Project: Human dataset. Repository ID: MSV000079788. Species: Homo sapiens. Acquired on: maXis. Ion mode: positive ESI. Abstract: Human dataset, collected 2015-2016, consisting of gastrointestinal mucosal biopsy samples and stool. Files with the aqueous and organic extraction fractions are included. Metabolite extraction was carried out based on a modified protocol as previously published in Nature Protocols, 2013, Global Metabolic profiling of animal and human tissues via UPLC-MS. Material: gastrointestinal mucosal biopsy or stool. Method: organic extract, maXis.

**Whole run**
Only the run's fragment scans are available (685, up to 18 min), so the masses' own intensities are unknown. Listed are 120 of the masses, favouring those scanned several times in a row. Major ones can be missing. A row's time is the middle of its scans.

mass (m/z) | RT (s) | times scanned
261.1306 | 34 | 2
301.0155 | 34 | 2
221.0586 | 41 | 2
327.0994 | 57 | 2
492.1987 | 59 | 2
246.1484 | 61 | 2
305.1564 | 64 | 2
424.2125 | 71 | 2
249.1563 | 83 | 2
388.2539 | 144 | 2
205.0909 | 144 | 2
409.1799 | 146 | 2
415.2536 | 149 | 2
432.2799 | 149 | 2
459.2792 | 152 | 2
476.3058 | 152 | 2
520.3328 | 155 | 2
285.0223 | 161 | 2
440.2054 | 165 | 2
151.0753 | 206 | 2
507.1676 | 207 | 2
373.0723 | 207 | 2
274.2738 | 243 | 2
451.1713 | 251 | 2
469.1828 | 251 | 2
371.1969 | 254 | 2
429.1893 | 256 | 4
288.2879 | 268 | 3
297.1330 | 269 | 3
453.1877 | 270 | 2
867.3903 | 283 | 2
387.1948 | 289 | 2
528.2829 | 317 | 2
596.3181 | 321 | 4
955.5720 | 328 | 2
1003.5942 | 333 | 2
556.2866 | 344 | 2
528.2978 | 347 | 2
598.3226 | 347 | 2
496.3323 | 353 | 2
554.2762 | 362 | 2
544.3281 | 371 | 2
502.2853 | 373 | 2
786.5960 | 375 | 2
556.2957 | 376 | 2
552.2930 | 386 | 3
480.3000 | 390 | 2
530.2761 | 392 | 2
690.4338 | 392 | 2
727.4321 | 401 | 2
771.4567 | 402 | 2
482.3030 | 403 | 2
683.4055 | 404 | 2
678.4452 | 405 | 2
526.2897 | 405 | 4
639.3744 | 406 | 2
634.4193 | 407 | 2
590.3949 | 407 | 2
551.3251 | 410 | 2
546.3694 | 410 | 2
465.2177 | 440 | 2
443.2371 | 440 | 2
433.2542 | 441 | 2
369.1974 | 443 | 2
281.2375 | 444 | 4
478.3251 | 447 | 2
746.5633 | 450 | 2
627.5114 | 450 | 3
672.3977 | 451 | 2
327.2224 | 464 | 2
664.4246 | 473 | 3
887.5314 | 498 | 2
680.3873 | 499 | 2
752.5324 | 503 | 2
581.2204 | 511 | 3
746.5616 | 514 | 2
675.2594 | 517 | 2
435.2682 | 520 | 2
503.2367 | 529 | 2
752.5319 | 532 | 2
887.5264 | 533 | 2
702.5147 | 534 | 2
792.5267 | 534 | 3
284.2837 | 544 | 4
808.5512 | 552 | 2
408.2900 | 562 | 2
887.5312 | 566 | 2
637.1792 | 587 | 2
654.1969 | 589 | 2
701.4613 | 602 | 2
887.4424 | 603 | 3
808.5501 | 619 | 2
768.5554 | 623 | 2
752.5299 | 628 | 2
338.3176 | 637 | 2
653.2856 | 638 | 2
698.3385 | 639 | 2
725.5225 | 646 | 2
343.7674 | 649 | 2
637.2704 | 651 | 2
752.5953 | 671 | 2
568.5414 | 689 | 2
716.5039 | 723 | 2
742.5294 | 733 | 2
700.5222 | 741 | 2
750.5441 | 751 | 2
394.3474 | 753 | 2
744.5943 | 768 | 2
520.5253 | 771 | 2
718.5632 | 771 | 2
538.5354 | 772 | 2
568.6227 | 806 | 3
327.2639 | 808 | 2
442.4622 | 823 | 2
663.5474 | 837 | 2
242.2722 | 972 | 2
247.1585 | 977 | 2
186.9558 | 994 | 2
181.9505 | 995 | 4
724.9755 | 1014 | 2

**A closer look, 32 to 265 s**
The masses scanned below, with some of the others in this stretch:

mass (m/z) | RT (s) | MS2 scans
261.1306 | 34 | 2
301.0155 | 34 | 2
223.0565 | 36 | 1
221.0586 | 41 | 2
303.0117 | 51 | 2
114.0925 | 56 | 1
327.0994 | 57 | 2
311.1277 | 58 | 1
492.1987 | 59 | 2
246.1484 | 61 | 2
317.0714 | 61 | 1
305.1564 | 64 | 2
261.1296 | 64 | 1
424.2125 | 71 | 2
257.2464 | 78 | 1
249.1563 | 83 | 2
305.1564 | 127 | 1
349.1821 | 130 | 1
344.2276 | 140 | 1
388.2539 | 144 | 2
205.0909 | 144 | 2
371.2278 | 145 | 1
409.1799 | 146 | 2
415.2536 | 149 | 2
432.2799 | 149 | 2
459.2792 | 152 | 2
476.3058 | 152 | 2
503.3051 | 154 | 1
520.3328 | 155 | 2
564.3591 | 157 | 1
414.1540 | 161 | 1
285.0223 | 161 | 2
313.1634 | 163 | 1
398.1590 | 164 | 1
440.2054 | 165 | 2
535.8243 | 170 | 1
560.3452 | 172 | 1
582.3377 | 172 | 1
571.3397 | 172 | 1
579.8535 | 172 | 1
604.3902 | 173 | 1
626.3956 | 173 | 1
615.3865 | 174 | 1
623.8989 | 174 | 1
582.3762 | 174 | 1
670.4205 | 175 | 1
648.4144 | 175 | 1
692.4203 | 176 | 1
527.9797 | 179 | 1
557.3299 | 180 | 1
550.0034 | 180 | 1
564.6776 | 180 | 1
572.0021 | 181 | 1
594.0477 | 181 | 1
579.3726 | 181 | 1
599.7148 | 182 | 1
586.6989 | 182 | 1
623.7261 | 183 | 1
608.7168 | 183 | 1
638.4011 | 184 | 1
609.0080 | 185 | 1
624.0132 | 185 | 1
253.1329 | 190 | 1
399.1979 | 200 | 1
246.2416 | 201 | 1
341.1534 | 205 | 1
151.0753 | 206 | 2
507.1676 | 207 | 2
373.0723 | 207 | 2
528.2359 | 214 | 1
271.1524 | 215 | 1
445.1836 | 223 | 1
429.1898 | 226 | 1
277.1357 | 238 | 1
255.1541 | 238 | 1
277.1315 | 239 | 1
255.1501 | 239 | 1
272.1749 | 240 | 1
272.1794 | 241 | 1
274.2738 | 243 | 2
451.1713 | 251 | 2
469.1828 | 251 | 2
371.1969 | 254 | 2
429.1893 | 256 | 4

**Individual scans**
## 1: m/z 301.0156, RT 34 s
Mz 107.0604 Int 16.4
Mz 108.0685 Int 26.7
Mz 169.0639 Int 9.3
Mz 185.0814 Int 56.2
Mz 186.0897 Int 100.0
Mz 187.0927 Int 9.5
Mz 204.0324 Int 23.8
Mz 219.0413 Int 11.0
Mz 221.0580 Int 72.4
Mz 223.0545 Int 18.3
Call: Mass differences fit SO3 to 221.0580. Candidate ion formulas, none certain: C10H10ClN4O3S+, score 0.08. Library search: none.

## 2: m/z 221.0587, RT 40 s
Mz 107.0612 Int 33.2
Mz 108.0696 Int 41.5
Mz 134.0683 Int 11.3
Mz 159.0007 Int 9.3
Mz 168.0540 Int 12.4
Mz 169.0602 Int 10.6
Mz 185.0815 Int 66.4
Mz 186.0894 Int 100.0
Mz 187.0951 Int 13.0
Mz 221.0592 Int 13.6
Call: Mass differences fit HCl to 185.0815. Likely formula C10H9ClN4 ([M+H]+, ion C10H10ClN4+). This scan alone may not settle the call.
Chance of each structure for C10H9ClN4 [M+H]+: 4-N-(6-chloropyridazin-3-yl)benzene-1,4-diamine, Nc1ccc(Nc2ccc(Cl)nn2)cc1 (0.26); 4-N-(5-chloropyrimidin-2-yl)benzene-1,4-diamine, Nc1ccc(Nc2ncc(Cl)cn2)cc1 (0.04); Nc1ccc(Nc2nccc(Cl)n2)cc1 (in silico) (0.03); other (0.67)

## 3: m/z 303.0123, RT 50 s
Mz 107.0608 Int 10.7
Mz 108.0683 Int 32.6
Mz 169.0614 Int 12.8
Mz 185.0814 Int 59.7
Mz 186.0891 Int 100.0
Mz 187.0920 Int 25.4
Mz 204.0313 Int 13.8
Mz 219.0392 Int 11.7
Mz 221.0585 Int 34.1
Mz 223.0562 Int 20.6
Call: Mass differences fit SO3 to 223.0562. Candidate ion formulas, none certain: C10H12ClN4OS2+, score 0.11. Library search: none.

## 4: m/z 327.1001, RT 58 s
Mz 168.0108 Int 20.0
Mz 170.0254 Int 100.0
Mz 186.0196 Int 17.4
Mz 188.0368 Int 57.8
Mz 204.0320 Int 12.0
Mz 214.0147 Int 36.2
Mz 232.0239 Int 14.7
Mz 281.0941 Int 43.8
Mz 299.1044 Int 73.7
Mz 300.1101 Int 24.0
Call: Mass differences fit CO to 299.1044, CH2O2 to 281.0941. No confident formula. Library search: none.

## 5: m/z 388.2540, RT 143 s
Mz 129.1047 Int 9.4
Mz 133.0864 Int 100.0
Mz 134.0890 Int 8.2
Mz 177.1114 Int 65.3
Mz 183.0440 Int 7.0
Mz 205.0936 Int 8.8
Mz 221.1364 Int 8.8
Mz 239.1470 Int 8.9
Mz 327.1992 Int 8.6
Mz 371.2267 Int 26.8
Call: Mass differences fit NH3 to 371.2267. Fragment formulas: 371.2267 C16H35O9+, 177.1114 C8H17O4+, 133.0864 C6H13O3+. Tentatively Octaethylene glycol, OCCOCCOCCOCCOCCOCCOCCOCCO (C16H34O9, [M+NH4]+).
Chance of each structure for C16H34O9 [M+NH4]+: Octaethylene glycol, OCCOCCOCCOCCOCCOCCOCCOCCO (0.52); other (0.48)

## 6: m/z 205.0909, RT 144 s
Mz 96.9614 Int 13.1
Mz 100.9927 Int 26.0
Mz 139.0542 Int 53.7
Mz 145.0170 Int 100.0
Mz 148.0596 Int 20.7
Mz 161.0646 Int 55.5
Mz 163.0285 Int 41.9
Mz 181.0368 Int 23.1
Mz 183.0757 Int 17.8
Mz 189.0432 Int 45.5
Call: No confident formula. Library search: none.

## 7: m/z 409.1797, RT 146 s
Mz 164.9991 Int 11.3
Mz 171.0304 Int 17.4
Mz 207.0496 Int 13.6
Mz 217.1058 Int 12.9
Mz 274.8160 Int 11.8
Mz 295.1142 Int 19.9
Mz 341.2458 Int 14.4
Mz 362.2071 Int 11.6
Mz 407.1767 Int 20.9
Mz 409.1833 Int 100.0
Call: Ion formula probably C16H34KO9+. This ion alone may not settle the call.

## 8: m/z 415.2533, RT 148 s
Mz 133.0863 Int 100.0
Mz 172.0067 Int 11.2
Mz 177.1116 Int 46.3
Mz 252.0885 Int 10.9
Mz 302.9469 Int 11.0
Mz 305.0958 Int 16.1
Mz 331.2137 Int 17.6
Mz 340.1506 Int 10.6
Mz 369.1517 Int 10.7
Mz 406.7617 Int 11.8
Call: Fragment formulas: 177.1116 C8H17O4+, 133.0863 C6H13O3+. Tentatively Nonaethylene glycol, OCCOCCOCCOCCOCCOCCOCCOCCOCCO (C18H38O10, [M+H]+). Much of the strong signal is not assigned to this ion.

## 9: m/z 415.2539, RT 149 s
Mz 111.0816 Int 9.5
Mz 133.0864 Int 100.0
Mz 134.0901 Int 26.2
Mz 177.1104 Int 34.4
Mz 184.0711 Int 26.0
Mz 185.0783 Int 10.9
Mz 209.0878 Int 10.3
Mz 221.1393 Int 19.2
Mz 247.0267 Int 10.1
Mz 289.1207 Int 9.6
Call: Assigned product ions: 221.1393 C10H21O5+, 177.1104 C8H17O4+, 133.0864 C6H13O3+. Tentatively Nonaethylene glycol, OCCOCCOCCOCCOCCOCCOCCOCCOCCO (C18H38O10, [M+H]+).
Chance of each structure for C18H38O10 [M+H]+: Nonaethylene glycol, OCCOCCOCCOCCOCCOCCOCCOCCOCCO (0.53); other (0.47)

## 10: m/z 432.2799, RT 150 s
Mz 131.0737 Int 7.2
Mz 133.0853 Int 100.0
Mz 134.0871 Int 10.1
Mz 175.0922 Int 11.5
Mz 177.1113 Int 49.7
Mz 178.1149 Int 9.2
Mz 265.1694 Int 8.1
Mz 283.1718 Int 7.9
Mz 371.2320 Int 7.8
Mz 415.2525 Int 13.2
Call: Comes out with scan 8, and together they fit one molecule, C18H38O10, as [M+H]+ there and [M+NH4]+ here. Mass differences fit NH3 to 415.2525. Assigned ions: 415.2525 C18H39O10+, 177.1113 C8H17O4+, 133.0853 C6H13O3+. [M+NH4]+ of C18H38O10; probably Nonaethylene glycol, OCCOCCOCCOCCOCCOCCOCCOCCOCCO or a near isomer. Class: Organooxygen compounds.
Chance of each structure for C18H38O10 [M+NH4]+: Nonaethylene glycol, OCCOCCOCCOCCOCCOCCOCCOCCOCCO (0.43); other (0.57)

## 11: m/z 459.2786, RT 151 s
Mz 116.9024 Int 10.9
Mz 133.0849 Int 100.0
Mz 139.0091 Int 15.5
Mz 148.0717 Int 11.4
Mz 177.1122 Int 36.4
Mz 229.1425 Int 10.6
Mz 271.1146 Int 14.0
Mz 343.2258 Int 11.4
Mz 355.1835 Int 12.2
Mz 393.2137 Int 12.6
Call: Likely decaethylene glycol, OCCOCCOCCOCCOCCOCCOCCOCCOCCOCCO (C20H42O11, [M+H]+). This scan alone may not settle the call.
Chance of each structure for C20H42O11 [M+H]+: decaethylene glycol, OCCOCCOCCOCCOCCOCCOCCOCCOCCOCCO (0.76); CCOC(O)COCCOCCOCCOCCOCCOCCOCCOCCO (0.03); other (0.21)

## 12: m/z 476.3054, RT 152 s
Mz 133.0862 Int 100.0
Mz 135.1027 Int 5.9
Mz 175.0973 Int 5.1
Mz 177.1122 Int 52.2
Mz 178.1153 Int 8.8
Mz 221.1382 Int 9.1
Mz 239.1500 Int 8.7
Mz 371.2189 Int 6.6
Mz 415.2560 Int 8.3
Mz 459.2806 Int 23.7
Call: Appears at about the same time as scan 11, and the two masses fit one molecule, C20H42O11, as [M+H]+ there and [M+NH4]+ here. Mass differences fit NH3 to 459.2806. Peaks explained: 177.1122 C8H17O4+, 133.0862 C6H13O3+. [M+NH4]+ of C20H42O11; probably decaethylene glycol, OCCOCCOCCOCCOCCOCCOCCOCCOCCOCCO or a near isomer.
Chance of each structure for C20H42O11 [M+NH4]+: decaethylene glycol, OCCOCCOCCOCCOCCOCCOCCOCCOCCOCCO (0.42); other (0.58)

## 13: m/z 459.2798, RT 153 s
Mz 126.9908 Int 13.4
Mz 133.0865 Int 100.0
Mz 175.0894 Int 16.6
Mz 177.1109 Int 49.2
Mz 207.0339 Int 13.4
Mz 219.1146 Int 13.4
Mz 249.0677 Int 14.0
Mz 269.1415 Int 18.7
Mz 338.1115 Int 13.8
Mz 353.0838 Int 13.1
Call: Assigned ions: 177.1109 C8H17O4+, 133.0865 C6H13O3+. Ion formula probably C20H43O11+. Much of the strong signal is not assigned to this ion.

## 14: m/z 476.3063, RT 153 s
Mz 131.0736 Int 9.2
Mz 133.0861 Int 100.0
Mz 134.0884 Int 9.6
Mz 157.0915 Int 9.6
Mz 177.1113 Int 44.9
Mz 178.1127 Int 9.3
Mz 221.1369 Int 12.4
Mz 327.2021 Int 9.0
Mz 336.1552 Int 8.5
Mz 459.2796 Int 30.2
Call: Elutes with scan 11, and together they fit one molecule, C20H42O11, as [M+H]+ there and [M+NH4]+ here. Mass differences fit NH3 to 459.2796. Assigned ions: 459.2796 C20H43O11+, 327.2021 C14H31O8+, 221.1369 C10H21O5+, 177.1113 C8H17O4+, 133.0861 C6H13O3+. Likely decaethylene glycol, OCCOCCOCCOCCOCCOCCOCCOCCOCCOCCO (C20H42O11, [M+NH4]+).
Chance of each structure for C20H42O11 [M+NH4]+: decaethylene glycol, OCCOCCOCCOCCOCCOCCOCCOCCOCCOCCO (0.83); other (0.17)

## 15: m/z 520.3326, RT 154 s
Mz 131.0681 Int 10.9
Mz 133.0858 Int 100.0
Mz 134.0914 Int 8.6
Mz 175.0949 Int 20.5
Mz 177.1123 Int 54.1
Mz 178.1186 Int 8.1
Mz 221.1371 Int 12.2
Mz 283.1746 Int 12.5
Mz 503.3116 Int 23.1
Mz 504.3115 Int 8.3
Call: Assigned product ions: 177.1123 C8H17O4+, 175.0949 C8H15O4+, 133.0858 C6H13O3+. Likely undecaethylene glycol, OCCOCCOCCOCCOCCOCCOCCOCCOCCOCCOCCO (C22H46O12, [M+NH4]+). Class: Organooxygen compounds.
Chance of each structure for C22H46O12 [M+NH4]+: undecaethylene glycol, OCCOCCOCCOCCOCCOCCOCCOCCOCCOCCOCCO (0.83); CCOC(O)COCCOCCOCCOCCOCCOCCOCCOCCOCCO (0.06); other (0.11)

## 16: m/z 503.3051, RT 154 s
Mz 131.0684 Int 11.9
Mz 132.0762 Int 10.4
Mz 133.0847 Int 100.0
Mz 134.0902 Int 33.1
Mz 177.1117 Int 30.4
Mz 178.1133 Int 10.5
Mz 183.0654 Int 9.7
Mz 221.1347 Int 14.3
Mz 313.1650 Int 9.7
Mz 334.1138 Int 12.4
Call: Elutes with scan 15, and the two masses fit one molecule, C22H46O12, as [M+NH4]+ there and [M+H]+ here. Fragment formulas: 183.0654 C9H11O4+, 177.1117 C8H17O4+, 133.0847 C6H13O3+. Likely undecaethylene glycol, OCCOCCOCCOCCOCCOCCOCCOCCOCCOCCOCCO (C22H46O12, [M+H]+).
Chance of each structure for C22H46O12 [M+H]+: undecaethylene glycol, OCCOCCOCCOCCOCCOCCOCCOCCOCCOCCOCCO (0.83); other (0.17)

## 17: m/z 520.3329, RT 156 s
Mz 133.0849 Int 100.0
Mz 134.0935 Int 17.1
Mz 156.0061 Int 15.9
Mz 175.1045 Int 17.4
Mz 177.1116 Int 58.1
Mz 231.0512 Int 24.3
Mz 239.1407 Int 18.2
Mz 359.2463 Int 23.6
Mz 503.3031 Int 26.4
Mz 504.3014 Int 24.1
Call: Mass differences fit NH3 to 503.3031. Ion formula probably C22H50NO12+. This scan alone may not settle the call.

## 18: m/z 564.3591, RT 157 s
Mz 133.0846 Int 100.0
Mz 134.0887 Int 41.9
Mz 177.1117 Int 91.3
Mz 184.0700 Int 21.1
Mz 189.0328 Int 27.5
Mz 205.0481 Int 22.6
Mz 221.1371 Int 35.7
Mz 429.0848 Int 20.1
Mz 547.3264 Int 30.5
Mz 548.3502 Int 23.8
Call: Peaks explained: 177.1117 C8H17O4+, 133.0846 C6H13O3+. Likely dodecaethylene glycol, OCCOCCOCCOCCOCCOCCOCCOCCOCCOCCOCCOCCO (C24H50O13, [M+NH4]+).

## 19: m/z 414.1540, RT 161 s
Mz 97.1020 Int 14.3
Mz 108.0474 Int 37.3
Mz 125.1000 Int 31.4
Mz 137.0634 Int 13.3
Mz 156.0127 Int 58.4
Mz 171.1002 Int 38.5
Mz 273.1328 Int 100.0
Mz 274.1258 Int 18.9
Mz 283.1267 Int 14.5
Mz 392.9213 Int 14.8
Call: Mass differences fit C2H8NO4P to 273.1328. By mass alone: 97.1020 C7H13+. No confident formula. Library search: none.

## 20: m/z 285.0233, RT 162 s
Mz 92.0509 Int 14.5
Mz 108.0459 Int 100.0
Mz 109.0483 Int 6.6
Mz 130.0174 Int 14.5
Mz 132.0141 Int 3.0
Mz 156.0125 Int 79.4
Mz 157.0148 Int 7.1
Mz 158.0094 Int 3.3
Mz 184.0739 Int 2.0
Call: Tentatively Sulfachloropyridazine, Nc1ccc(S(=O)(=O)Nc2ccc(Cl)nn2)cc1 (C10H9ClN4O2S, [M+H]+).

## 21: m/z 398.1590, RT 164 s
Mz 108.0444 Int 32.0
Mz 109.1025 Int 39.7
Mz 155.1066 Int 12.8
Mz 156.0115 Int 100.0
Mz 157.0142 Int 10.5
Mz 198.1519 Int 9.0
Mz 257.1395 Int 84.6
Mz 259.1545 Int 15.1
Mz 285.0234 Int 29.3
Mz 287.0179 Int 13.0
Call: Mass differences fit C2H8NO4P to 257.1395. No confident formula. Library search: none.

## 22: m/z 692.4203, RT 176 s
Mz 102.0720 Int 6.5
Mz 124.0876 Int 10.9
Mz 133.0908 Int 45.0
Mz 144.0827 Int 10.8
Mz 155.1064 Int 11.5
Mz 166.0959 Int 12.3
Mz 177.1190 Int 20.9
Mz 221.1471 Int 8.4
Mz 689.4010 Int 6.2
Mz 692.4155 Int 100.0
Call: Ion formula probably C42H54N5O4+. This scan alone may not settle the call.

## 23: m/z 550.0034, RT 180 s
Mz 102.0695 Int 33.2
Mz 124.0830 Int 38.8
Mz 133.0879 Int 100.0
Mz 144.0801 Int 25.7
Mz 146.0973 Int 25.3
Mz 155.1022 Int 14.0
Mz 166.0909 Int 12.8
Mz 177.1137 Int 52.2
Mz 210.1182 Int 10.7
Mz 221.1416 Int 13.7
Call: By mass alone: 146.0973 C10H12N+, 144.0801 C10H10N+. No confident formula. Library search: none.

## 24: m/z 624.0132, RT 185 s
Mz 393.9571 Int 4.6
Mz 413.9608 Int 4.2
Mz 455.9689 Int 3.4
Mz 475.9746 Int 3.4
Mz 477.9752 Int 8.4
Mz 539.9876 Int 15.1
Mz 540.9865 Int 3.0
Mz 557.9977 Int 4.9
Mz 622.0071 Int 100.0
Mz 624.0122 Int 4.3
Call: Likely inorganic or metal-containing ion.

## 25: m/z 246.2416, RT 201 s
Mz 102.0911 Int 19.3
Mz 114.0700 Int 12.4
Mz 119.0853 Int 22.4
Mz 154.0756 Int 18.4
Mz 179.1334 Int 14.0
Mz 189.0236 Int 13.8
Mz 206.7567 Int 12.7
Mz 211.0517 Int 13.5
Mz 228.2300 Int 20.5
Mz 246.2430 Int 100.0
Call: Mass differences fit H2O to 228.2300. Fragments: 228.2300 C14H30NO+, 102.0911 C5H12NO+. Ion formula probably C14H32NO2+. Much of the strong signal is not assigned to this ion.

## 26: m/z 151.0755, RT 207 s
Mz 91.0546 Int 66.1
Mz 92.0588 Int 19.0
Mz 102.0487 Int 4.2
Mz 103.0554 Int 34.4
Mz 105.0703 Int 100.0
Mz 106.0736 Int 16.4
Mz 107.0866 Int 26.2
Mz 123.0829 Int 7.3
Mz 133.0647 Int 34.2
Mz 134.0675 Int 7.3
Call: Mass differences fit H2O to 133.0647, CO2 to 107.0866, CH2O2 to 105.0703, C2H4O2 to 91.0546. Ion formula probably C9H11O2+. This scan alone may not settle the call.

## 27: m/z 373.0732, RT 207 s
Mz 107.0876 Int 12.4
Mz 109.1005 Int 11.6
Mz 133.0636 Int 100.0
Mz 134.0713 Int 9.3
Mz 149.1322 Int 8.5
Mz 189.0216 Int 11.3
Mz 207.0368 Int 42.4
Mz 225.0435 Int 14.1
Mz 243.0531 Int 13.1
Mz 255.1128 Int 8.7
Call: By mass alone: 149.1322 C11H17+, 109.1005 C8H13+. No confident formula. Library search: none.

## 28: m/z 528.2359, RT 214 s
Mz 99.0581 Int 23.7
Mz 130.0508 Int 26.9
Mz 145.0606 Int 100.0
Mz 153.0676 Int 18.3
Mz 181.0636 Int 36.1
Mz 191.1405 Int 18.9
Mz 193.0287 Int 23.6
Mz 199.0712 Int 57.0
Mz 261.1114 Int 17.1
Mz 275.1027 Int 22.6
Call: Likely formula C24H37N3O8S ([M+H]+, ion C24H38N3O8S+). Class: Carboxylic acids and derivatives. This scan alone may not settle the call.
Chance of each structure for C24H37N3O8S [M+H]+: CC(C)(C)c1cc(S(=O)CC(NC(=O)CCC(N)C(=O)O)C(=O)NCC(=O)O)cc(C(C)(C)C)c1O (in silico) (0.17); other (0.83)

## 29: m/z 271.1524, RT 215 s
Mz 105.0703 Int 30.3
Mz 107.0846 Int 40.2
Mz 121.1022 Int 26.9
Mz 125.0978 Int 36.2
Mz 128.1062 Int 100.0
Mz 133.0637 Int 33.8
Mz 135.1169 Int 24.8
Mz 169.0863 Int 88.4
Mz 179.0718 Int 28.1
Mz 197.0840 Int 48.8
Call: Ion formula probably C14H23O5+. This scan alone may not settle the call. Much of the strong signal is not assigned to this ion.

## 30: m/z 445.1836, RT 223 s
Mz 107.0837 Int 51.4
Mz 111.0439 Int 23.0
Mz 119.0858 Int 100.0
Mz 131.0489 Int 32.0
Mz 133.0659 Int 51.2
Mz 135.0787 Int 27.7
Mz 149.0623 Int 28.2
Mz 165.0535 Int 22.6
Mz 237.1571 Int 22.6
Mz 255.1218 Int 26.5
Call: Ion formula probably C24H29O8+. This scan alone may not settle the call. Much of the strong signal is not assigned to this ion.

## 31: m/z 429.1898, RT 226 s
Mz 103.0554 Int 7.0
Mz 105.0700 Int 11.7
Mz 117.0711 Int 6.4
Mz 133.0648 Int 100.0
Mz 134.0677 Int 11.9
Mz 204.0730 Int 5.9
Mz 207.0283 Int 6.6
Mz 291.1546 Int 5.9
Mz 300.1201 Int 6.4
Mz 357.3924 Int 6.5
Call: Assigned product ions: 207.0283 C10H7O5+, 133.0648 C9H9O+, 105.0700 C8H9+. Ion formula probably C24H29O7+.

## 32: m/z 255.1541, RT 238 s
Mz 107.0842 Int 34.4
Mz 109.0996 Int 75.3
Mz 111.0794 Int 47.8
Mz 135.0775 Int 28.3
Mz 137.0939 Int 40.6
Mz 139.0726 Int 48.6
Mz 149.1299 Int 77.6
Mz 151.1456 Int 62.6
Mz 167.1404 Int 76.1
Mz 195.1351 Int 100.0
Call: Ion formula probably C12H24NaO4+. This scan alone may not settle the call.

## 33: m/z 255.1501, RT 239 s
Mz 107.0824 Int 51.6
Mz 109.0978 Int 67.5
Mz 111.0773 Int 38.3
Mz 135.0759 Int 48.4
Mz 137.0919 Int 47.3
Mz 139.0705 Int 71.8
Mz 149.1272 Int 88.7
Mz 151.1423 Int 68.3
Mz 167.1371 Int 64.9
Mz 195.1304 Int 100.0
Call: Mass differences fit C2H4O2 to 195.1304. No confident formula. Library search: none.

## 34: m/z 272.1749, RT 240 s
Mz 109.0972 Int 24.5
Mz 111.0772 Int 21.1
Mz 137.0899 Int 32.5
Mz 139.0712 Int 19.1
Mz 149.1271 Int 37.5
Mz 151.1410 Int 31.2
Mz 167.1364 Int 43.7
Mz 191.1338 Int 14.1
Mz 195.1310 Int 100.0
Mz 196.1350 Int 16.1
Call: By mass alone: 149.1271 C6H17N2O2+. No confident formula. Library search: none.

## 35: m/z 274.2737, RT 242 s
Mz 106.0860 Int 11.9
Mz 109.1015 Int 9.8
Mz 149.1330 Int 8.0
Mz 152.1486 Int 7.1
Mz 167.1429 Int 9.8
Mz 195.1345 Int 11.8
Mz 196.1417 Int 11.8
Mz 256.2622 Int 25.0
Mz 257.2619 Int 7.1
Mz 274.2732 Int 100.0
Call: Mass differences fit H2O to 256.2622. Assigned ions: 256.2622 C16H34NO+, 149.1330 C11H17+, 109.1015 C8H13+, 106.0860 C4H12NO2+. Ion formula probably C16H36NO2+.

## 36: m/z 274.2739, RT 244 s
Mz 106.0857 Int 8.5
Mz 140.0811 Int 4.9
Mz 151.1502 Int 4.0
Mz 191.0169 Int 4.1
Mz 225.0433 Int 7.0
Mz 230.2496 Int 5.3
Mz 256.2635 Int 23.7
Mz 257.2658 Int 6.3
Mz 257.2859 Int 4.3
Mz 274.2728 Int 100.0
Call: Mass differences fit H2O to 256.2635. Fragments: 256.2635 C16H34NO+, 106.0857 C4H12NO2+. Ion formula probably C16H36NO2+.

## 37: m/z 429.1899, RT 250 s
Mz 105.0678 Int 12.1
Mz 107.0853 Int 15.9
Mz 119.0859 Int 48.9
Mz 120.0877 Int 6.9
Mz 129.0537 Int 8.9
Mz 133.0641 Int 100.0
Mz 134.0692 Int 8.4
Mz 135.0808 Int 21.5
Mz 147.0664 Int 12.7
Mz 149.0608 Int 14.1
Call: Assigned product ions: 135.0808 C9H11O+, 133.0641 C9H9O+, 119.0859 C9H11+, 107.0853 C8H11+. Ion formula probably C24H29O7+.

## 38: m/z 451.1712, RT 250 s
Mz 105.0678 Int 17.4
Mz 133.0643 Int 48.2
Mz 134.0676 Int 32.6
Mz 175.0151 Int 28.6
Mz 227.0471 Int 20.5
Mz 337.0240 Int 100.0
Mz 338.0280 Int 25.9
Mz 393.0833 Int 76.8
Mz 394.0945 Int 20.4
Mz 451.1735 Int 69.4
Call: Ion formula probably C24H28NaO7+. This ion alone may not settle the call. Much of the strong signal is not assigned to this ion.

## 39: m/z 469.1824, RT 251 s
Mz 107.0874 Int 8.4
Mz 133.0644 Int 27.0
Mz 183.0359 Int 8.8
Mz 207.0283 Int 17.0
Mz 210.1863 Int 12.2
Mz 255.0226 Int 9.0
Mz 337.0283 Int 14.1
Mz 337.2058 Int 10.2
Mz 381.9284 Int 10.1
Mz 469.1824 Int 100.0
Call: Ion formula probably C24H30NaO8+. This scan alone may not settle the call.

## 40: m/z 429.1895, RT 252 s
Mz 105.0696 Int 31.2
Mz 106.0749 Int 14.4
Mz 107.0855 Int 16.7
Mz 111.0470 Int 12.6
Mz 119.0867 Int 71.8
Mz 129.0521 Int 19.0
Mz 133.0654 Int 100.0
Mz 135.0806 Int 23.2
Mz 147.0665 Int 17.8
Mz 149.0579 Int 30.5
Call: Composition C24H29O7+; not identified further.

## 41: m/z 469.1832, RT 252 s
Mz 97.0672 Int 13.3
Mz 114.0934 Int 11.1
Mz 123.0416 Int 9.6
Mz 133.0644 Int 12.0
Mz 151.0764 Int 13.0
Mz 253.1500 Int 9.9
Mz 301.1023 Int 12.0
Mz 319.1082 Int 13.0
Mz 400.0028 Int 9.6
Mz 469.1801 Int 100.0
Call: Ion formula probably C24H30NaO8+. This scan alone may not settle the call.

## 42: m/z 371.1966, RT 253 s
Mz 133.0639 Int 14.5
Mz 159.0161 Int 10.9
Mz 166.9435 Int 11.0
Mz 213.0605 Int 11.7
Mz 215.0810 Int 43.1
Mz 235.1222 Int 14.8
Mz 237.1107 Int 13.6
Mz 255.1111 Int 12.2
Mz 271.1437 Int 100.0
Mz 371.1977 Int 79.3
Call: Ion formula probably C21H27N2O4+. This scan alone may not settle the call.

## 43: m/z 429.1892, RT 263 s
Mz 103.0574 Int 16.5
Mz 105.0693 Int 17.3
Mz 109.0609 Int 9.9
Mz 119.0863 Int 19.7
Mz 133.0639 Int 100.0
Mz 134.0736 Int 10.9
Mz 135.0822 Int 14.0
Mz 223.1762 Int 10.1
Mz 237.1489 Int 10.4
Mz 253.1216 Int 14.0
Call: Peaks explained: 253.1216 C17H17O2+, 133.0639 C9H9O+, 119.0863 C9H11+, 105.0693 C8H9+. Ion formula probably C24H29O7+.

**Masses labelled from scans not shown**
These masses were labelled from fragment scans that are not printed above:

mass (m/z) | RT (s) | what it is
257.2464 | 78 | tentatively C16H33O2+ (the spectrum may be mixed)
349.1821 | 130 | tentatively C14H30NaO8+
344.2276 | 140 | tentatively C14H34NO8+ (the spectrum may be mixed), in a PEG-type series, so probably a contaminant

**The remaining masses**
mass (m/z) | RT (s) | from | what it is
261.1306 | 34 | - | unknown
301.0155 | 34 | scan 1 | unknown
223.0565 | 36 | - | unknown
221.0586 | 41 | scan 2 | probably C10H9ClN4 [M+H]+
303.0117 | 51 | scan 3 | unknown
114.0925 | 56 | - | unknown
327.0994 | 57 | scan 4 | unknown
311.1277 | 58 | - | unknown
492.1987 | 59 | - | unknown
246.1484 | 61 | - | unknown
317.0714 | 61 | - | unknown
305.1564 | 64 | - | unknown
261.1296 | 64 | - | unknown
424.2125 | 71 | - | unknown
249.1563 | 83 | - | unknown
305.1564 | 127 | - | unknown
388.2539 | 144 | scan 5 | tentatively Octaethylene glycol, C16H34O9 [M+NH4]+, usually a lab contaminant
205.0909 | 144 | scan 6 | unknown
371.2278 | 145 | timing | probably [M+H]+ of the molecule that gives 388.2539 (tentatively Octaethylene glycol), usually a lab contaminant
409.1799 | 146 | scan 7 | tentatively C16H34KO9+
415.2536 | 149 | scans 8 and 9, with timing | probably [M+H]+ of the molecule that gives 432.2799 (likely Nonaethylene glycol or an isomer), usually a lab contaminant
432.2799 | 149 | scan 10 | likely Nonaethylene glycol or an isomer, C18H38O10 [M+NH4]+, usually a lab contaminant
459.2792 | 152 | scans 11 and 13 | likely decaethylene glycol, C20H42O11 [M+H]+, usually a lab contaminant
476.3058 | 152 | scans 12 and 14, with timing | probably [M+NH4]+ of the molecule that gives 459.2792 (likely decaethylene glycol), usually a lab contaminant
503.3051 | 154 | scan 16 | likely undecaethylene glycol, C22H46O12 [M+H]+, usually a lab contaminant
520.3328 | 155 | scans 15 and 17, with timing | probably [M+NH4]+ of the molecule that gives 503.3051 (likely undecaethylene glycol), usually a lab contaminant
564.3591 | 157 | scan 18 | likely dodecaethylene glycol, C24H50O13 [M+NH4]+, usually a lab contaminant
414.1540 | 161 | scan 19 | unknown
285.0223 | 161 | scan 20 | tentatively Sulfachloropyridazine, C10H9ClN4O2S [M+H]+, often an added standard
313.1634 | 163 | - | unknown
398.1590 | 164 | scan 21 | unknown
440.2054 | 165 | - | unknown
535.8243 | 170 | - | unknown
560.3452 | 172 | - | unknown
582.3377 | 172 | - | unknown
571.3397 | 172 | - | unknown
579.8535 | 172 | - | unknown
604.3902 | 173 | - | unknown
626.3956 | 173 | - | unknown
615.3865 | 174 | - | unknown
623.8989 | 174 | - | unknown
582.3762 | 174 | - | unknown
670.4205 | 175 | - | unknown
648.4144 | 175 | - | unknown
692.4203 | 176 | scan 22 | tentatively C42H54N5O4+
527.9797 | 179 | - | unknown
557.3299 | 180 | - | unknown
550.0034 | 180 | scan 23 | unknown
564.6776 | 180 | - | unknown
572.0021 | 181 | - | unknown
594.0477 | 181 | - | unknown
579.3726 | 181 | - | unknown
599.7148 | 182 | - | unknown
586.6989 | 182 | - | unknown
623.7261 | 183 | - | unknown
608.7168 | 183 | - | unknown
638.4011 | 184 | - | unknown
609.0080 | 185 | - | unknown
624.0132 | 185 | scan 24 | probably an inorganic or metal-containing ion
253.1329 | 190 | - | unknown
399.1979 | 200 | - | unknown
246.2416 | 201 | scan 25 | tentatively C14H32NO2+ (the spectrum may be mixed)
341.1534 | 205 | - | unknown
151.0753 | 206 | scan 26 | tentatively C9H11O2+
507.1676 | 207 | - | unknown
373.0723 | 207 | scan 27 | unknown
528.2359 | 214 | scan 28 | probably C24H37N3O8S [M+H]+
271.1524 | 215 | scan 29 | tentatively C14H23O5+ (the spectrum may be mixed)
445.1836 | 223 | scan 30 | tentatively C24H29O8+ (the spectrum may be mixed)
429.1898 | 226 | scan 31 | tentatively C24H29O7+
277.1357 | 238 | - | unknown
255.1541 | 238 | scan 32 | tentatively C12H24NaO4+
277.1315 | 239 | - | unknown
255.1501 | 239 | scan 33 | unknown
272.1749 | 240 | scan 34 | unknown
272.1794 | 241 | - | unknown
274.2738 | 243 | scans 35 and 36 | tentatively C16H36NO2+
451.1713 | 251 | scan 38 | tentatively C24H28NaO7+ (the spectrum may be mixed)
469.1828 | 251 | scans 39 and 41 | tentatively C24H30NaO8+
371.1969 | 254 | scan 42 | tentatively C21H27N2O4+
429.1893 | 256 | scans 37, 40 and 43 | tentatively C24H29O7+

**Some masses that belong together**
- At 144 s, 2 masses probably come from one molecule, tentatively Octaethylene glycol (C16H34O9), usually a lab contaminant: 388.2539 [M+NH4]+ and 371.2278 [M+H]+.
- At 149 s, 2 masses probably come from one molecule, likely Nonaethylene glycol or an isomer (C18H38O10), usually a lab contaminant: 432.2799 [M+NH4]+ and 415.2536 [M+H]+.
- At 152 s, 2 masses probably come from one molecule, likely decaethylene glycol (C20H42O11), usually a lab contaminant: 459.2792 [M+H]+ and 476.3058 [M+NH4]+.
- At 154 s, 2 masses probably come from one molecule, likely undecaethylene glycol (C22H46O12), usually a lab contaminant: 503.3051 [M+H]+ and 520.3328 [M+NH4]+.